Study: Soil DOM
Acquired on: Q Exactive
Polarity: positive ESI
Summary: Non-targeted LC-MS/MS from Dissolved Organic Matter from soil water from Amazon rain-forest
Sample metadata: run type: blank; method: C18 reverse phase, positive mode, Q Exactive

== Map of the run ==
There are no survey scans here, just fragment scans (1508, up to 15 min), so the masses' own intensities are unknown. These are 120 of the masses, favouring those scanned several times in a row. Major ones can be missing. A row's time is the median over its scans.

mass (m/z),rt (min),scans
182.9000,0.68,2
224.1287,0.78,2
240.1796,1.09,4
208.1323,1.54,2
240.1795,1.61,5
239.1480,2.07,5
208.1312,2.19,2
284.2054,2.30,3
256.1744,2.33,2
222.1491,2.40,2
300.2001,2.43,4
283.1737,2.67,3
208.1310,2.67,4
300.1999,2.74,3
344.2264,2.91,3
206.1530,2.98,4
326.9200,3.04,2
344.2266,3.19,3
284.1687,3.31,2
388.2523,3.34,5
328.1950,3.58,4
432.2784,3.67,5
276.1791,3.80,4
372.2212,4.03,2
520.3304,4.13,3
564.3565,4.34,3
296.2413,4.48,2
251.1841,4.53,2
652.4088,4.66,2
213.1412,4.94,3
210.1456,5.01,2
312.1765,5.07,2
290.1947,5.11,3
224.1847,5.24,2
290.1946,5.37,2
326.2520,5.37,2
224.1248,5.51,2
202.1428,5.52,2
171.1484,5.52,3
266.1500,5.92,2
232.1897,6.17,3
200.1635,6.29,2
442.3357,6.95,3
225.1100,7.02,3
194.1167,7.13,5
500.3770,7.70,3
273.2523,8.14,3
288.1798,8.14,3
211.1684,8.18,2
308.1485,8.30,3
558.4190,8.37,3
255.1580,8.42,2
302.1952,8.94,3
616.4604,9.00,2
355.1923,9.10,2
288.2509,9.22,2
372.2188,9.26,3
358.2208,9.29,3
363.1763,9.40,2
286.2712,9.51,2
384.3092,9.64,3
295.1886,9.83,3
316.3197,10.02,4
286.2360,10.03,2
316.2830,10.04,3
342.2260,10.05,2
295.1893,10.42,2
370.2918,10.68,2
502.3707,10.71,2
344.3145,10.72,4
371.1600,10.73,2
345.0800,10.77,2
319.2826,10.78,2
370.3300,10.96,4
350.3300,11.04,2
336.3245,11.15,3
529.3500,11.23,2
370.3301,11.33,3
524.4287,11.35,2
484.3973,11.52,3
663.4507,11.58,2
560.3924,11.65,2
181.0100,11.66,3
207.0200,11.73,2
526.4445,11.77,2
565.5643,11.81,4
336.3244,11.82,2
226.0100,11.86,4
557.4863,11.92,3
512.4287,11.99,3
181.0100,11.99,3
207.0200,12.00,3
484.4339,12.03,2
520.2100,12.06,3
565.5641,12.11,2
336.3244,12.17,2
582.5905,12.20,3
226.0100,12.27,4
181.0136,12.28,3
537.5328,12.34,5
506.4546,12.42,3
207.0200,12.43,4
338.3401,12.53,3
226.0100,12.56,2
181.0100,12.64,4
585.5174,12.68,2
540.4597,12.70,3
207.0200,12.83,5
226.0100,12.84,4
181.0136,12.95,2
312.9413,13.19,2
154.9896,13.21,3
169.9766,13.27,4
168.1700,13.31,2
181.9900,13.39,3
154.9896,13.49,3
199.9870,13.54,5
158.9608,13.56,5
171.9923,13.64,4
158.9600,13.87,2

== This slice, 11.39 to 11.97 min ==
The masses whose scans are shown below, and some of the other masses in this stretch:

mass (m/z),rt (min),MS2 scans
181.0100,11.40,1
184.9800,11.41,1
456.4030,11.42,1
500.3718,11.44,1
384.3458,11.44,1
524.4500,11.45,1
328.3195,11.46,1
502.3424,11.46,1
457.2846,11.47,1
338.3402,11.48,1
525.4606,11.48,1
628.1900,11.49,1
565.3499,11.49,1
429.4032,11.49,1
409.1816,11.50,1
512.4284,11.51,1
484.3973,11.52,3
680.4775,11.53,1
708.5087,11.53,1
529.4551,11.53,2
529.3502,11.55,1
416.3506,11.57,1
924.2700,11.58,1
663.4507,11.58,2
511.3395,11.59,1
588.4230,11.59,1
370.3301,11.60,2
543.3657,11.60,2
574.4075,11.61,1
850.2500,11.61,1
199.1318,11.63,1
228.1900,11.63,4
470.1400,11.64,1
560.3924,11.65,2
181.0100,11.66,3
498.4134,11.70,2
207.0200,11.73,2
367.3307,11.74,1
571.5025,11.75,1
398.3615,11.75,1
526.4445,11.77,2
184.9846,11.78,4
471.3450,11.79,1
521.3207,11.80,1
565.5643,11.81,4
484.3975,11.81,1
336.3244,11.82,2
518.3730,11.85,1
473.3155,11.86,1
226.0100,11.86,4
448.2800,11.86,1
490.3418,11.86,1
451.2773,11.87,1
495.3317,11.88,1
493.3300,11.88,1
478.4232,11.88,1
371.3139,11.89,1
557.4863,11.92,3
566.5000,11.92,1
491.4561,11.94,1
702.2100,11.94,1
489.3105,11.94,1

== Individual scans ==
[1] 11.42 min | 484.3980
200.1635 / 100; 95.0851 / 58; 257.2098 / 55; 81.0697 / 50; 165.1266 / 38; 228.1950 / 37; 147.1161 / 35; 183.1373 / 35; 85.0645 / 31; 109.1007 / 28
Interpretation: Best ion formula, uncertain: C28H54NO5+.
Peak formulas, by exact mass:
  257.2098 = C15H29O3+
  228.1950 = C13H26NO2+
  200.1635 = C11H22NO2+
  183.1373 = C11H19O2+
  165.1266 = C11H17O+
  147.1161 = C11H15+
  109.1007 = C8H13+
  95.0851 = C7H11+
  85.0645 = C5H9O+
  81.0697 = C6H9+

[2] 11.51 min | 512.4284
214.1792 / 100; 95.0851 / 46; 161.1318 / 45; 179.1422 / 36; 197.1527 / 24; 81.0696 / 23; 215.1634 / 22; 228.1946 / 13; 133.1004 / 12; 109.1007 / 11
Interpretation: Ion formula C30H58NO5+; adduct and structure open.
Peak formulas, by exact mass:
  228.1946 = C13H26NO2+
  215.1634 = C12H23O3+
  214.1792 = C12H24NO2+
  197.1527 = C12H21O2+
  179.1422 = C12H19O+
  161.1318 = C12H17+
  133.1004 = C10H13+
  109.1007 = C8H13+
  95.0851 = C7H11+
  81.0696 = C6H9+

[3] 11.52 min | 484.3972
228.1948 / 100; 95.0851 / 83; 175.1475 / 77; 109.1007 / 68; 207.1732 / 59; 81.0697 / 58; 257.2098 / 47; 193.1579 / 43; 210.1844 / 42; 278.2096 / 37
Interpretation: Best ion formula, uncertain: C28H54NO5+.
Peak formulas, by exact mass:
  257.2098 = C15H29O3+
  228.1948 = C13H26NO2+
  210.1844 = C13H24NO+
  207.1732 = C14H23O+
  193.1579 = C13H21O+
  175.1475 = C13H19+
  109.1007 = C8H13+
  95.0851 = C7H11+
  81.0697 = C6H9+

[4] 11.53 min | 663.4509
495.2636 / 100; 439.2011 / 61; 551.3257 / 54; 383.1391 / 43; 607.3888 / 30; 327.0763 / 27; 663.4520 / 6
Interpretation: Neutral formula C42H63O4P ([M+H]+); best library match Tris(2,4-di-tert-butylphenyl)phosphate, SMILES CC(C)(C)c1ccc(OP(=O)(Oc2ccc(C(C)(C)C)cc2C(C)(C)C)Oc2ccc(C(C)(C)C)cc2C(C)(C)C)c(C(C)(C)C)c1.
Peak formulas, by exact mass:
  663.4520 = C42H64O4P+ (precursor)
  607.3888 = C38H56O4P+
  551.3257 = C34H48O4P+
  495.2636 = C30H40O4P+
  439.2011 = C26H32O4P+
  383.1391 = C22H24O4P+

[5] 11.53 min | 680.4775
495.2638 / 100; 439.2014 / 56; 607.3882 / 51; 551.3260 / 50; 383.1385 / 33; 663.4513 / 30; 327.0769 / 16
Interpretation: Elutes with scan 4, and together they fit one molecule, C42H63O4P, as [M+H]+ there and [M+NH4]+ here. Likely Tris(2,4-di-tert-butylphenyl)phosphate, CC(C)(C)c1ccc(OP(=O)(Oc2ccc(C(C)(C)C)cc2C(C)(C)C)Oc2ccc(C(C)(C)C)cc2C(C)(C)C)c(C(C)(C)C)c1 (C42H63O4P, [M+NH4]+). Likely class: Organic phosphoric acids and derivatives.
Peak formulas, by exact mass:
  663.4513 = C42H64O4P+
  607.3882 = C38H56O4P+
  551.3260 = C34H48O4P+
  495.2638 = C30H40O4P+
  439.2014 = C26H32O4P+
  383.1385 = C22H24O4P+
  327.0769 = C18H16O4P+
Chance of each structure for C42H63O4P [M+NH4]+:
  Tris(2,4-di-tert-butylphenyl)phosphate, CC(C)(C)c1ccc(OP(=O)(Oc2ccc(C(C)(C)C)cc2C(C)(C)C)Oc2ccc(C(C)(C)C)cc2C(C)(C)C)c(C(C)(C)C)c1 0.74
  other 0.26

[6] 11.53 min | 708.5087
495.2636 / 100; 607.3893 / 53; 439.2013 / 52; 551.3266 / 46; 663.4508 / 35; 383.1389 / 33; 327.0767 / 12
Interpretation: Precursor loses C2H7N to 663.4508. Candidate ion formulas, none certain: C44H71NO4P+ 0.11. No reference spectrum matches.

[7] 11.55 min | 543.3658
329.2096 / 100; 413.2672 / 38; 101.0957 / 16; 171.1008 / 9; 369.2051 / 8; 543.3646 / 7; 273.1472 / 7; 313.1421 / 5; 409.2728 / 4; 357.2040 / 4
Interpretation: Ion formula C33H51O6+; adduct and structure open.
Peak formulas, by exact mass:
  543.3646 = C33H51O6+ (precursor)
  413.2672 = C26H37O4+
  409.2728 = C27H37O3+
  369.2051 = C23H29O4+
  357.2040 = C22H29O4+
  329.2096 = C21H29O3+
  313.1421 = C19H21O4+
  273.1472 = C17H21O3+
  171.1008 = C9H15O3+
  101.0957 = C6H13O+

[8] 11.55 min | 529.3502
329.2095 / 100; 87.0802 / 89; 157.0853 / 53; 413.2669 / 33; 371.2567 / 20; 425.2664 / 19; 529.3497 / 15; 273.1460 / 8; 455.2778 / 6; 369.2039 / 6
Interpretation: Ion formula C32H49O6+; adduct and structure open.
Peak formulas, by exact mass:
  529.3497 = C32H49O6+ (precursor)
  455.2778 = C28H39O5+
  425.2664 = C27H37O4+
  413.2669 = C26H37O4+
  371.2567 = C24H35O3+
  369.2039 = C23H29O4+
  329.2095 = C21H29O3+
  157.0853 = C8H13O3+
  87.0802 = C5H11O+

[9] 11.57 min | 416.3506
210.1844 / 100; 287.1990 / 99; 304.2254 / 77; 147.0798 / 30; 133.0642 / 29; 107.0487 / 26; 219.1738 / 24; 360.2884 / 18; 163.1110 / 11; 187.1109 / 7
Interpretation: Ion formula C27H46NO2+; adduct and structure open.
Peak formulas, by exact mass:
  360.2884 = C23H38NO2+
  304.2254 = C19H30NO2+
  287.1990 = C19H27O2+
  219.1738 = C15H23O+
  210.1844 = C13H24NO+
  187.1109 = C13H15O+
  163.1110 = C11H15O+
  147.0798 = C10H11O+
  133.0642 = C9H9O+
  107.0487 = C7H7O+

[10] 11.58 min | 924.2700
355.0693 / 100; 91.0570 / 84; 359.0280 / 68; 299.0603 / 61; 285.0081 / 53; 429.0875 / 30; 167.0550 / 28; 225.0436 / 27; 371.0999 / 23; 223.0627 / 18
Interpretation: Likely siloxane background ion.

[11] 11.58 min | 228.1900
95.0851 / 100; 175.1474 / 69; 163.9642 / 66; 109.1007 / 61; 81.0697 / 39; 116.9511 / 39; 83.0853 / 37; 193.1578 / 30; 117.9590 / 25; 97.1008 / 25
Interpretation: No formula scored well. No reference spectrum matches.

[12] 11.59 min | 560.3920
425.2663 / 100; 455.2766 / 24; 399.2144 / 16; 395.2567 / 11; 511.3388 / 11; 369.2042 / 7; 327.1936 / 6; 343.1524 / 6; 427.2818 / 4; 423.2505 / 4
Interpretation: Best ion formula, uncertain: C33H54NO6+. Much of the strong signal is not assigned to this ion.

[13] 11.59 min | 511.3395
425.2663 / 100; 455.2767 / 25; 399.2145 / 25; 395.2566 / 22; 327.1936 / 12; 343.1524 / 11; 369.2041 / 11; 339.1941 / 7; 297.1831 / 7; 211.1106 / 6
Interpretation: Ion formula C32H47O5+; adduct and structure open.
Peak formulas, by exact mass:
  455.2767 = C28H39O5+
  425.2663 = C27H37O4+
  399.2145 = C24H31O5+
  395.2566 = C26H35O3+
  369.2041 = C23H29O4+
  343.1524 = C20H23O5+
  339.1941 = C22H27O3+
  327.1936 = C21H27O3+
  297.1831 = C20H25O2+
  211.1106 = C15H15O+

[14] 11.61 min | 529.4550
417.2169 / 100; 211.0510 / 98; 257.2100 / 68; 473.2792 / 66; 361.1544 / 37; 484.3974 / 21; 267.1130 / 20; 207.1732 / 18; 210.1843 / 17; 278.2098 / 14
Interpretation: Precursor loses C2H7N to 484.3974. No formula scored well. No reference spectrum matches.

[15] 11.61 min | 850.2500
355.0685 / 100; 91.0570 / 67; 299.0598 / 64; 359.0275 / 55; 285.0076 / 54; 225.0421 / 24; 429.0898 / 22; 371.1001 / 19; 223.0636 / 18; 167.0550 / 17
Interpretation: Likely siloxane background ion.

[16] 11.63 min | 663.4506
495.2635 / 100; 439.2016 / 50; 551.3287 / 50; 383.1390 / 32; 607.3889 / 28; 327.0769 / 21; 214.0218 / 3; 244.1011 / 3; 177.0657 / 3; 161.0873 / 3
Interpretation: Neutral formula C42H63O4P ([M+H]+); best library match Tris(2,4-di-tert-butylphenyl)phosphate, SMILES CC(C)(C)c1ccc(OP(=O)(Oc2ccc(C(C)(C)C)cc2C(C)(C)C)Oc2ccc(C(C)(C)C)cc2C(C)(C)C)c(C(C)(C)C)c1. (Organic acids and derivatives / Organic phosphoric acids and derivatives).
Peak formulas, by exact mass:
  607.3889 = C38H56O4P+
  495.2635 = C30H40O4P+
  439.2016 = C26H32O4P+
  383.1390 = C22H24O4P+

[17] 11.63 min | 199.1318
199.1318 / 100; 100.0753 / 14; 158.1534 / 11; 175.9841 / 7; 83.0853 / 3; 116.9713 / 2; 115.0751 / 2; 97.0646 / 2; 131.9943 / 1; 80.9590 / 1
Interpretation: By mass alone: 115.0751 C6H11O2+, 97.0646 C6H9O+, 83.0853 C6H11+. No formula scored well. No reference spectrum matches.

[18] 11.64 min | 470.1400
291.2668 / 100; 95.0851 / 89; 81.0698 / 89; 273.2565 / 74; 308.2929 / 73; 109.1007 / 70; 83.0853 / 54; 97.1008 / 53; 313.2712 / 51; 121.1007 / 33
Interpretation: By mass alone: 121.1007 C9H13+, 109.1007 C8H13+, 97.1008 C7H13+, 95.0851 C7H11+, 83.0853 C6H11+, 81.0698 C6H9+. No formula scored well. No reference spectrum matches.

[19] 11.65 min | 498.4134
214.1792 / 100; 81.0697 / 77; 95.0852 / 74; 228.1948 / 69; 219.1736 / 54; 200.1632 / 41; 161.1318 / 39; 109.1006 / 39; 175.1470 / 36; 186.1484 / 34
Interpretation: Best ion formula, uncertain: C29H56NO5+.
Peak formulas, by exact mass:
  228.1948 = C13H26NO2+
  219.1736 = C15H23O+
  214.1792 = C12H24NO2+
  200.1632 = C11H22NO2+
  186.1484 = C10H20NO2+
  175.1470 = C13H19+
  161.1318 = C12H17+
  109.1006 = C8H13+
  95.0852 = C7H11+
  81.0697 = C6H9+

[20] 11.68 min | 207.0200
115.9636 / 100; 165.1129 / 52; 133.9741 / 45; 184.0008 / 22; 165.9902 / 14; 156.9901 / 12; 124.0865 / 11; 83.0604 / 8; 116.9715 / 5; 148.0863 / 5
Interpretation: No formula scored well. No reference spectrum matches.

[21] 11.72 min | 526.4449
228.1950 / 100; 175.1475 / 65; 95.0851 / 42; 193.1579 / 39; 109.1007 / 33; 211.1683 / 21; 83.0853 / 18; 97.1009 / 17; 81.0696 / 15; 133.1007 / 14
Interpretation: Candidate ion formulas, none certain: C31H60NO5+ 0.83. If C31H60NO5+: assigned product ions: 228.1950 C13H26NO2+, 211.1683 C13H23O2+, 193.1579 C13H21O+, 175.1475 C13H19+, 133.1007 C10H13+, 109.1007 C8H13+, 97.1009 C7H13+, 95.0851 C7H11+, 83.0853 C6H11+, 81.0696 C6H9+. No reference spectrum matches.

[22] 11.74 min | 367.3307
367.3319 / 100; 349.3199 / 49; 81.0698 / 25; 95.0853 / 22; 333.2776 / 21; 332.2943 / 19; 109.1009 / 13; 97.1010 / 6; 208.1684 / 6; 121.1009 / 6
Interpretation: Ion formula C22H43N2O2+; adduct and structure open.
Peak formulas, by exact mass:
  367.3319 = C22H43N2O2+ (precursor)
  349.3199 = C22H41N2O+
  332.2943 = C22H38NO+
  208.1684 = C13H22NO+
  121.1009 = C9H13+
  109.1009 = C8H13+
  97.1010 = C7H13+
  95.0853 = C7H11+
  81.0698 = C6H9+

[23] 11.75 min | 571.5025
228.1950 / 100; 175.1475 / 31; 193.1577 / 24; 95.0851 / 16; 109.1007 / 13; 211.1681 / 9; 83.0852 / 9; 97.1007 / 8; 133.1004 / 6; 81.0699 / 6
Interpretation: Candidate ion formulas, none certain: C33H67N2O5+ 0.60. If C33H67N2O5+: fragment formulas: 228.1950 C13H26NO2+, 211.1681 C13H23O2+, 193.1577 C13H21O+, 175.1475 C13H19+, 133.1004 C10H13+, 109.1007 C8H13+, 97.1007 C7H13+, 95.0851 C7H11+, 83.0852 C6H11+, 81.0699 C6H9+. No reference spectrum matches.

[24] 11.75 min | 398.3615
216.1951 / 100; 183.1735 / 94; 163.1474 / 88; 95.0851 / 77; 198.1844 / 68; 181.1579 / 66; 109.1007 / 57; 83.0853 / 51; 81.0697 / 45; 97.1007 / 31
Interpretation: Likely formula C24H47NO3 ([M+H]+, ion C24H48NO3+).
Peak formulas, by exact mass:
  216.1951 = C12H26NO2+
  198.1844 = C12H24NO+
  183.1735 = C12H23O+
  181.1579 = C12H21O+
  163.1474 = C12H19+
  109.1007 = C8H13+
  97.1007 = C7H13+
  95.0851 = C7H11+
  83.0853 = C6H11+
  81.0697 = C6H9+
Chance of each structure for C24H47NO3 [M+H]+:
  12-(dodecanoylamino)dodecanoic acid, CCCCCCCCCCCC(=O)NCCCCCCCCCCCC(=O)O 0.13
  CCCCCCCCCCCC(=O)OC(CCCCCCCCC)CC(N)=O (in silico) 0.08
  other 0.79

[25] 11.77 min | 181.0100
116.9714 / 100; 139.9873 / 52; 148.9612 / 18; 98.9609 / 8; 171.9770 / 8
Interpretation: Likely inorganic or metal-containing ion.

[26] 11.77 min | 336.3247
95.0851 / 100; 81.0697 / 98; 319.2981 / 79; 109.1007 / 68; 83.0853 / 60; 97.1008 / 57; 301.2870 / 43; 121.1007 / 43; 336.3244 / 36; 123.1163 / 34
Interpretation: Likely formula C22H41NO ([M+H]+, ion C22H42NO+).
Peak formulas, by exact mass:
  336.3244 = C22H42NO+ (precursor)
  319.2981 = C22H39O+
  301.2870 = C22H37+
  123.1163 = C9H15+
  121.1007 = C9H13+
  109.1007 = C8H13+
  97.1008 = C7H13+
  95.0851 = C7H11+
  83.0853 = C6H11+
  81.0697 = C6H9+

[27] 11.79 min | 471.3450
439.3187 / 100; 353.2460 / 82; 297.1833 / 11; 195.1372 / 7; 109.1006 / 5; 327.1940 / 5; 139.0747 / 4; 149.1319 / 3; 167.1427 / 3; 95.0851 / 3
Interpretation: Likely formula C30H46O4 ([M+H]+, ion C30H47O4+).
Peak formulas, by exact mass:
  439.3187 = C29H43O3+
  353.2460 = C24H33O2+
  327.1940 = C21H27O3+
  297.1833 = C20H25O2+
  195.1372 = C12H19O2+
  109.1006 = C8H13+

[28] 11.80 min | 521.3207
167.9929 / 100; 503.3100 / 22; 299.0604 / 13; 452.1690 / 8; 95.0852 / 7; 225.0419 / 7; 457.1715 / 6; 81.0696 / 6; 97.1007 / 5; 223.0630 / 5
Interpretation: Precursor loses H2O to 503.3100. By mass alone: 97.1007 C7H13+, 95.0852 C7H11+, 81.0696 C6H9+. No formula scored well. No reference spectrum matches.

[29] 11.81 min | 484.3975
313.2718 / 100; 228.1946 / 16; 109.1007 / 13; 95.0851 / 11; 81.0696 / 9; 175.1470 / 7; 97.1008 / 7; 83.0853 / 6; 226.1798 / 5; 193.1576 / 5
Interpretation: Best ion formula, uncertain: C28H54NO5+.
Peak formulas, by exact mass:
  313.2718 = C19H37O3+
  228.1946 = C13H26NO2+
  226.1798 = C13H24NO2+
  193.1576 = C13H21O+
  175.1470 = C13H19+
  109.1007 = C8H13+
  97.1008 = C7H13+
  95.0851 = C7H11+
  83.0853 = C6H11+
  81.0696 = C6H9+

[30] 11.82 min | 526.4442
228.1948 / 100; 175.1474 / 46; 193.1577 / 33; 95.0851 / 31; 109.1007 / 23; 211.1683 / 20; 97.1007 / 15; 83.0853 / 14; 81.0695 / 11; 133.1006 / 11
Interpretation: Formula only (level 4): ion C31H60NO5+; adduct uncertain.
Peak formulas, by exact mass:
  228.1948 = C13H26NO2+
  211.1683 = C13H23O2+
  193.1577 = C13H21O+
  175.1474 = C13H19+
  133.1006 = C10H13+
  109.1007 = C8H13+
  97.1007 = C7H13+
  95.0851 = C7H11+
  83.0853 = C6H11+
  81.0695 = C6H9+

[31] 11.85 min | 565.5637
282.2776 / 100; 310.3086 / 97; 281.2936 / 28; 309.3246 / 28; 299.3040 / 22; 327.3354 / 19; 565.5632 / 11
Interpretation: Likely N-[2-(hexadecanoylamino)ethyl]octadecanamide, CCCCCCCCCCCCCCCCCC(=O)NCCNC(=O)CCCCCCCCCCCCCCC or a close isomer (C36H72N2O2, [M+H]+). Likely class: Fatty Acyls.
Peak formulas, by exact mass:
  565.5632 = C36H73N2O2+ (precursor)
  327.3354 = C20H43N2O+
  310.3086 = C20H40NO+
  309.3246 = C20H41N2+
  299.3040 = C18H39N2O+
  282.2776 = C18H36NO+
  281.2936 = C18H37N2+

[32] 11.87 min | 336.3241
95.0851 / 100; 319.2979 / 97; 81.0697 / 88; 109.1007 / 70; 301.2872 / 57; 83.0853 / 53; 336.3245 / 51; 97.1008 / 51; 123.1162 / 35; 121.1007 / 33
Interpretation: Ion formula C22H42NO+; adduct and structure open.
Peak formulas, by exact mass:
  336.3245 = C22H42NO+ (precursor)
  319.2979 = C22H39O+
  301.2872 = C22H37+
  123.1162 = C9H15+
  121.1007 = C9H13+
  109.1007 = C8H13+
  97.1008 = C7H13+
  95.0851 = C7H11+
  83.0853 = C6H11+
  81.0697 = C6H9+

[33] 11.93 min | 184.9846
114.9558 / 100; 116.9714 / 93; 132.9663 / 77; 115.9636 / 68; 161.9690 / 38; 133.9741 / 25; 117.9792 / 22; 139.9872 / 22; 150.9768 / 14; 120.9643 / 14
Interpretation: Likely inorganic or metal-containing ion.

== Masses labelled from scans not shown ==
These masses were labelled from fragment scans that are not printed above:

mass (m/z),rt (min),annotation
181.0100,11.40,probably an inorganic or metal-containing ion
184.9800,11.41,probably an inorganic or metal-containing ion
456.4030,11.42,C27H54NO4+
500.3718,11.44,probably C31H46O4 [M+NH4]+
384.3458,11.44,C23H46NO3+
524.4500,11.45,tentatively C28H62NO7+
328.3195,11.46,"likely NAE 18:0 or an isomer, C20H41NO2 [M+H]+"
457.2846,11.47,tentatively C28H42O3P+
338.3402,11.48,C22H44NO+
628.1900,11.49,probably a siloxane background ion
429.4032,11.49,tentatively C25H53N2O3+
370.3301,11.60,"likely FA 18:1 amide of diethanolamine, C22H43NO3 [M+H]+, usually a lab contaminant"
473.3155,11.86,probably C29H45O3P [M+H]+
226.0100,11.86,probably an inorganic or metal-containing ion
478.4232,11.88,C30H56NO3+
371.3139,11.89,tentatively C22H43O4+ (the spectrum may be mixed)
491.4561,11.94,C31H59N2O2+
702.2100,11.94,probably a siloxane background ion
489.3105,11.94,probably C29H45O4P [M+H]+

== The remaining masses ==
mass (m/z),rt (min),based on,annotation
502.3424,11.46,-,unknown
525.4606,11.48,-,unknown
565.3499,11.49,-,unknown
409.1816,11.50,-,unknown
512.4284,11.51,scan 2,C30H58NO5+
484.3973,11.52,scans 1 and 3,tentatively C28H54NO5+
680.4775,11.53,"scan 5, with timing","probably [M+NH4]+ of the molecule that gives 663.4507 (putatively Tris(2,4-di-tert-butylphenyl)phosphate), usually a lab contaminant"
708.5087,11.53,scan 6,unknown
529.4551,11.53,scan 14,unknown
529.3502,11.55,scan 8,C32H49O6+
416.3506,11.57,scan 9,C27H46NO2+
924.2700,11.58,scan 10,probably a siloxane background ion
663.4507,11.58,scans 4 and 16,"putatively Tris(2,4-di-tert-butylphenyl)phosphate, C42H63O4P [M+H]+, usually a lab contaminant"
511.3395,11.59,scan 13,C32H47O5+
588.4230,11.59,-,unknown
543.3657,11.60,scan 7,C33H51O6+
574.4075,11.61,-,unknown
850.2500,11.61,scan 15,probably a siloxane background ion
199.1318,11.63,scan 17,unknown
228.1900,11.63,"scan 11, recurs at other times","unknown (perhaps background, or a peak's tail)"
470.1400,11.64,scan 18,unknown
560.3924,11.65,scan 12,tentatively C33H54NO6+ (the spectrum may be mixed)
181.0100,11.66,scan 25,probably an inorganic or metal-containing ion
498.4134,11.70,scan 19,tentatively C29H56NO5+
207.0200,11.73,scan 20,unknown
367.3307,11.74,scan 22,C22H43N2O2+
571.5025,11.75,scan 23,unknown
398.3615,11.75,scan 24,probably C24H47NO3 [M+H]+
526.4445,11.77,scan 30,C31H60NO5+
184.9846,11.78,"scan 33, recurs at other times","probably an inorganic or metal-containing ion (perhaps background, or a peak's tail)"
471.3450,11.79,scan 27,probably C30H46O4 [M+H]+
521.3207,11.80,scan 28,unknown
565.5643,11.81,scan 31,"likely N-[2-(hexadecanoylamino)ethyl]octadecanamide or an isomer, C36H72N2O2 [M+H]+, usually a lab contaminant"
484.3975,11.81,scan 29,tentatively C28H54NO5+
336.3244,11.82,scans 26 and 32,probably C22H41NO [M+H]+
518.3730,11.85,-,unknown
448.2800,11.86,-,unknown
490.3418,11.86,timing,probably [M+NH4]+ of the molecule that gives 473.3155 (C29H45O3P)
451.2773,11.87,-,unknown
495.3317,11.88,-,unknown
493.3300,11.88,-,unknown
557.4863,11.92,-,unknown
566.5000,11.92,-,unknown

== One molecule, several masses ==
- At 11.58 min, 2 masses probably come from one molecule, putatively Tris(2,4-di-tert-butylphenyl)phosphate (C42H63O4P), usually a lab contaminant: 663.4507 [M+H]+ and 680.4775 [M+NH4]+.
- At 11.86 min, 2 masses probably come from one molecule, C29H45O3P: 473.3155 [M+H]+ and 490.3418 [M+NH4]+.